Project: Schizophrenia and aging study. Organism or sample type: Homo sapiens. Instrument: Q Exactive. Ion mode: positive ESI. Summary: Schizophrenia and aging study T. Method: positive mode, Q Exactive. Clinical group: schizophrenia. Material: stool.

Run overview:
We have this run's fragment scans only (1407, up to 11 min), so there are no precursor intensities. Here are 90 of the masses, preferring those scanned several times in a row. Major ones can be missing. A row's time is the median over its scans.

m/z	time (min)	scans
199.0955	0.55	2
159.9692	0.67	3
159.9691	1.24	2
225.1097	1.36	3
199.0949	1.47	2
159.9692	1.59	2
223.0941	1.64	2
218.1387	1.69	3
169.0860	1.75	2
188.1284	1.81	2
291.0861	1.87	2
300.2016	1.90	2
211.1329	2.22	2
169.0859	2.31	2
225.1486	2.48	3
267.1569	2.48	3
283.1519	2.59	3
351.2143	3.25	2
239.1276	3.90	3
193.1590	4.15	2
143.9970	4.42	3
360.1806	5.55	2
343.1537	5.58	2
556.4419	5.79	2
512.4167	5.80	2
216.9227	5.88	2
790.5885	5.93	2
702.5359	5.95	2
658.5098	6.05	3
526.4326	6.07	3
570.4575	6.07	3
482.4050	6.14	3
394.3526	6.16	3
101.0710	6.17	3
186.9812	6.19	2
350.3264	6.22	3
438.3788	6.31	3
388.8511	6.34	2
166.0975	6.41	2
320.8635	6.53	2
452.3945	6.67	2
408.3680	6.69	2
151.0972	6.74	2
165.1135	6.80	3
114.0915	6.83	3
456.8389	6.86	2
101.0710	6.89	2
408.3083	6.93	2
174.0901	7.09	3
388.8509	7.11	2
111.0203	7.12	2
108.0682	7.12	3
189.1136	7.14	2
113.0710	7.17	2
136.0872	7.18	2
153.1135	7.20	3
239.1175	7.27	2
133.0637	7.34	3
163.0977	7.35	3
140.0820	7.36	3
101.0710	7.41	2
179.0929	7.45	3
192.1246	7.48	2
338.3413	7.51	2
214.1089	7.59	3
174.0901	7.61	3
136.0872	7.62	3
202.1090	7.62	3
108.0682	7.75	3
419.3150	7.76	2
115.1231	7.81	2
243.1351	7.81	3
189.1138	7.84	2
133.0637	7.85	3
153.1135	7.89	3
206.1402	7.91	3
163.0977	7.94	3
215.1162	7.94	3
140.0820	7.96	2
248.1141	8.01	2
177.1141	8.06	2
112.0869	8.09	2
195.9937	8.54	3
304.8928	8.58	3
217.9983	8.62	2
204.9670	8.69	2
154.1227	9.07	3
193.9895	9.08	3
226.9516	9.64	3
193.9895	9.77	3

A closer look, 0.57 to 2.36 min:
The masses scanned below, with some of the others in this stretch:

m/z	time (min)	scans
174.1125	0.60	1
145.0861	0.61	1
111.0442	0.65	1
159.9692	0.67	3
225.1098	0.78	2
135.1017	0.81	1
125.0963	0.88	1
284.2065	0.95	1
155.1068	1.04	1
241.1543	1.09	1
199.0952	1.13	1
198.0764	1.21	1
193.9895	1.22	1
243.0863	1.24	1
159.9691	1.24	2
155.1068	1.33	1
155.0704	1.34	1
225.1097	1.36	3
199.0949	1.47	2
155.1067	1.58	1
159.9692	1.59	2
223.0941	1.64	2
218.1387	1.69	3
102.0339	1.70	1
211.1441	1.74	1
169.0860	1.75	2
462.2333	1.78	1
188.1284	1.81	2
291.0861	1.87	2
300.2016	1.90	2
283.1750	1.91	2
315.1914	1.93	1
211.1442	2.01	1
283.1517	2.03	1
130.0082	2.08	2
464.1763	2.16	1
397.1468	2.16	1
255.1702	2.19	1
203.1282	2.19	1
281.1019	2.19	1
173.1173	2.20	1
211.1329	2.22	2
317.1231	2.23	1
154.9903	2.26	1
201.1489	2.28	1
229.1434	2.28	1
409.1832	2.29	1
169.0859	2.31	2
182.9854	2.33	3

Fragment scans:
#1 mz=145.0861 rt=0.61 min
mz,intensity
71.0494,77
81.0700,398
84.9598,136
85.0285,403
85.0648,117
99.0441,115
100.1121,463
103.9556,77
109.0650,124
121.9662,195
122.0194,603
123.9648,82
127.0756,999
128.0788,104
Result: C7H13O3+; most likely C7H12O3 as [M+H]+. No structure assigned.

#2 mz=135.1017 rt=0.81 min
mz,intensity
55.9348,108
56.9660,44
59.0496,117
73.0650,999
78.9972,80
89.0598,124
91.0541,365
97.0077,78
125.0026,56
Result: C6H15O3+; most likely C6H14O3 as [M+H]+. No structure assigned.
Ranked candidates for C6H14O3 [M+H]+: 2-(2-Ethoxyethoxy)ethanol, CCOCCOCCO 0.34; Diglyme, COCCOCCOC 0.06; something else 0.60

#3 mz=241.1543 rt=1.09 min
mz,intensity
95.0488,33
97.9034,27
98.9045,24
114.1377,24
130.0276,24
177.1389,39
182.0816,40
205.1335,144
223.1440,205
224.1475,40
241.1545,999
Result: C12H21N2O3+; most likely C12H20N2O3 as [M+H]+. No structure assigned.

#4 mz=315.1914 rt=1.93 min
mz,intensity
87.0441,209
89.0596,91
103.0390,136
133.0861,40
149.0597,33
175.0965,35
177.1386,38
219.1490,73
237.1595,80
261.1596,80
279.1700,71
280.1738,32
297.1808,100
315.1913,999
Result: C15H27N2O5+; most likely C15H26N2O5 as [M+H]+. No structure assigned.

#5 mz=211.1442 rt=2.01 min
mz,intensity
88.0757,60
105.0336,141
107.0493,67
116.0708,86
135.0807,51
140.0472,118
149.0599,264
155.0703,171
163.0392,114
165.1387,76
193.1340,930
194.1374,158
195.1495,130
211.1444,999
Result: C11H19N2O2+; most likely C11H18N2O2 as [M+H]+. No structure assigned.
Ranked candidates for C11H18N2O2 [M+H]+: 8-(1H-imidazol-5-yl)octanoic acid, O=C(O)CCCCCCCc1cnc[nH]1 0.35; something else 0.65

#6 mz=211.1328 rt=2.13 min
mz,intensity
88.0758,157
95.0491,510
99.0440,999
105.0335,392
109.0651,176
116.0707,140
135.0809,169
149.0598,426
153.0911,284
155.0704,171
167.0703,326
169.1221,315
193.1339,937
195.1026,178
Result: Losses from the precursor: C2H2O to 169.1221, C4H8 to 155.0704. C12H19O3+; most likely C12H18O3 as [M+H]+. No structure assigned.

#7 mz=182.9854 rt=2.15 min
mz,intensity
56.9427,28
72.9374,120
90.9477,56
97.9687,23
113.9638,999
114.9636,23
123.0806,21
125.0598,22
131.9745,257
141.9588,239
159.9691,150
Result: Likely inorganic or metal-containing ion.

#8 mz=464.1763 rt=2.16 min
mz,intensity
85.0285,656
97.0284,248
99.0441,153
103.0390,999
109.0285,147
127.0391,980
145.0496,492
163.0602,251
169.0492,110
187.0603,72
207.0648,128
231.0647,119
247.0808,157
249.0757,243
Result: Tentatively COc1cc(OC2OC(COC(=O)CC(C)(O)CC(=O)O)C(O)C(O)C2O)ccc1O or a related isomer (C19H26O12, [M+NH4]+).
Ranked candidates for C19H26O12 [M+NH4]+: COc1cc(OC2OC(COC(=O)CC(C)(O)CC(=O)O)C(O)C(O)C2O)ccc1O 0.28; something else 0.72

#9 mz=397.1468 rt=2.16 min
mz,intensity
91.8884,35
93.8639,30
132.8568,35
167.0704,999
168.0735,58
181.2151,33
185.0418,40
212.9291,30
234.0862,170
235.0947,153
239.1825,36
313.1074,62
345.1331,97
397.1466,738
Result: Losses from the precursor: C6H10O5 to 235.0947. Tentatively Dihydrosyringin, COc1cc(CCCO)cc(OC)c1OC1OC(CO)C(O)C(O)C1O or a related isomer (C17H26O9, [M+Na]+). This scan alone may not settle the call.
Ranked candidates for C17H26O9 [M+Na]+: Dihydrosyringin, COc1cc(CCCO)cc(OC)c1OC1OC(CO)C(O)C(O)C1O 0.35; something else 0.65

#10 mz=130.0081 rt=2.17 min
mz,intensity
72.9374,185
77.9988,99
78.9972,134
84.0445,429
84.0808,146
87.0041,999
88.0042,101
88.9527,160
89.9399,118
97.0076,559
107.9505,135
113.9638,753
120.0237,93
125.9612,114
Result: Unknown.

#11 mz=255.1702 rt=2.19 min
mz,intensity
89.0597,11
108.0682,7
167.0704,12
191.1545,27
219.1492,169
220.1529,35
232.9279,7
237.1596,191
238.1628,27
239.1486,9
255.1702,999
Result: C13H23N2O3+; most likely C13H22N2O3 as [M+H]+. No structure assigned.
Ranked candidates for C13H22N2O3 [M+H]+: O=C(O)CCCCCCCCC(O)c1cnc[nH]1 (in silico) 0.11; something else 0.89

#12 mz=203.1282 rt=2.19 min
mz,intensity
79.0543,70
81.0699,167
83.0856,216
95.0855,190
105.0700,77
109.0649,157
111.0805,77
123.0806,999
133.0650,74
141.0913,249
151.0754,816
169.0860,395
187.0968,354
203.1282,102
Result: The ion is C10H19O4+.

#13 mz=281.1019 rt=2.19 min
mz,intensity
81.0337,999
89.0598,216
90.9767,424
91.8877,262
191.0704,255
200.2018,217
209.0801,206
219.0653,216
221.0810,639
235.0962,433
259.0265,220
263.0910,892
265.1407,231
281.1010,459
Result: The ion is C14H17O6+.

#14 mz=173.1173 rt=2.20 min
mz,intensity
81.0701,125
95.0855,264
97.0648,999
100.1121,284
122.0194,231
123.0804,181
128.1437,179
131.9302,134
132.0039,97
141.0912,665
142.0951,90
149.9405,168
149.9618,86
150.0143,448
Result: C9H17O3+; most likely C9H16O3 as [M+H]+. No structure assigned.

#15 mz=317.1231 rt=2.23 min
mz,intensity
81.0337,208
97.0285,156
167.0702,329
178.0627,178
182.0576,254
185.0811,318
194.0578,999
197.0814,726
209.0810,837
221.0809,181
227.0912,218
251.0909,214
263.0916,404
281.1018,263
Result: C14H21O8+; most likely C14H20O8 as [M+H]+. No structure assigned.

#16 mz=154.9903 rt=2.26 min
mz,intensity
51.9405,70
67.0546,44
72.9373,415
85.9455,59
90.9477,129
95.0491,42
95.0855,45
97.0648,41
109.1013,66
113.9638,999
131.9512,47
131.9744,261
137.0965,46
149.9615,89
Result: Likely inorganic or metal-containing ion.

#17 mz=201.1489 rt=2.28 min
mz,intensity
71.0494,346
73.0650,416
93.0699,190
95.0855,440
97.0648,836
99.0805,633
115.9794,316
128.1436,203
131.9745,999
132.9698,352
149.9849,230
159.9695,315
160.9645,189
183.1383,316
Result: Losses from the precursor: H2O to 183.1383. C11H21O3+; most likely C11H20O3 as [M+H]+. No structure assigned.

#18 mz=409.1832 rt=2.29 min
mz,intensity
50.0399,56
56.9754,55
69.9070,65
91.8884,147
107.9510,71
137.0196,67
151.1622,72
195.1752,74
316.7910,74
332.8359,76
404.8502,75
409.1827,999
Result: Best ion formula, uncertain: C19H30NaO8+. This scan alone may not settle the call.

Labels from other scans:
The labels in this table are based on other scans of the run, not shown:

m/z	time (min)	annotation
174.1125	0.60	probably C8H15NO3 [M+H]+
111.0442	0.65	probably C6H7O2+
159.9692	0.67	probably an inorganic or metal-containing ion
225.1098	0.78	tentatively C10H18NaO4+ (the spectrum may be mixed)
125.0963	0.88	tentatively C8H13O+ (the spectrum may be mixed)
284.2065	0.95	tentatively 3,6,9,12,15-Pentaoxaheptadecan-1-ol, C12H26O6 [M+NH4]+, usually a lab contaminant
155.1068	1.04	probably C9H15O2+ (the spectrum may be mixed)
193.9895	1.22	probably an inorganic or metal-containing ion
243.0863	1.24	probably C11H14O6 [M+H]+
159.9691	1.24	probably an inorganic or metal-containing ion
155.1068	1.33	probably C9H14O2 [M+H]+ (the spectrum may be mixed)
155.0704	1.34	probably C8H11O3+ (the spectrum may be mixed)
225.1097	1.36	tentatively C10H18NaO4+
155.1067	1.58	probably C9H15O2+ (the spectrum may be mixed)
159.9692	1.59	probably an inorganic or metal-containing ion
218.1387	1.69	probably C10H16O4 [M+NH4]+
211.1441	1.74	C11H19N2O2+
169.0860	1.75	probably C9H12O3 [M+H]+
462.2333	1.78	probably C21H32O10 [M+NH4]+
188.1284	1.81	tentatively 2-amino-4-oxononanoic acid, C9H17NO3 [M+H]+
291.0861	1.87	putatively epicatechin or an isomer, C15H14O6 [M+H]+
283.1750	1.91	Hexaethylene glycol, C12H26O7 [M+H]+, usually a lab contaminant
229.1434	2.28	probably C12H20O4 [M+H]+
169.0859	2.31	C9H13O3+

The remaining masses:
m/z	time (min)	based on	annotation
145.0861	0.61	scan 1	probably C7H12O3 [M+H]+
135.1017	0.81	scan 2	probably C6H14O3 [M+H]+
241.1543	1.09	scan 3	probably C12H20N2O3 [M+H]+
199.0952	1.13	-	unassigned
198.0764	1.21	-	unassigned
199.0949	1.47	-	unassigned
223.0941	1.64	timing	probably [M+Na]+ of the molecule that gives 218.1387 (C10H16O4)
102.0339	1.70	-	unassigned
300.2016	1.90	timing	probably [M+NH4]+ of the molecule that gives 283.1750 (Hexaethylene glycol), usually a lab contaminant
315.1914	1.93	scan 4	probably C15H26N2O5 [M+H]+
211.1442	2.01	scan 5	probably C11H18N2O2 [M+H]+
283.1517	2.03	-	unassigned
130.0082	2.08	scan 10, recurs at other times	unassigned (perhaps background, or a peak's tail)
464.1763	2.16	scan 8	tentatively COc1cc(OC2OC(COC(=O)CC(C)(O)CC(=O)O)C(O)C(O)C2O)ccc1O or an isomer, C19H26O12 [M+NH4]+
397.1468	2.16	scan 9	tentatively Dihydrosyringin or an isomer, C17H26O9 [M+Na]+
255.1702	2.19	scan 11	probably C13H22N2O3 [M+H]+
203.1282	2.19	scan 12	C10H19O4+
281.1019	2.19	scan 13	C14H17O6+
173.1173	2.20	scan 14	probably C9H16O3 [M+H]+
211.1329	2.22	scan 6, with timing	probably [M+H-H2O]+ of the molecule that gives 229.1434 (C12H20O4)
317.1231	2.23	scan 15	probably C14H20O8 [M+H]+
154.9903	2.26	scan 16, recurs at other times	probably an inorganic or metal-containing ion (perhaps background, or a peak's tail)
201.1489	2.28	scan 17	probably C11H20O3 [M+H]+
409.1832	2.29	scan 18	tentatively C19H30NaO8+
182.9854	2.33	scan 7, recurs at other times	probably an inorganic or metal-containing ion (perhaps background, or a peak's tail)

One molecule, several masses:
- At 1.69 min, 2 masses probably come from one molecule, C10H16O4: 218.1387 [M+NH4]+ and 223.0941 [M+Na]+.
- At 1.91 min, 2 masses probably come from one molecule, Hexaethylene glycol (C12H26O7), usually a lab contaminant: 283.1750 [M+H]+ and 300.2016 [M+NH4]+.
- At 2.28 min, 2 masses probably come from one molecule, C12H20O4: 229.1434 [M+H]+ and 211.1329 [M+H-H2O]+.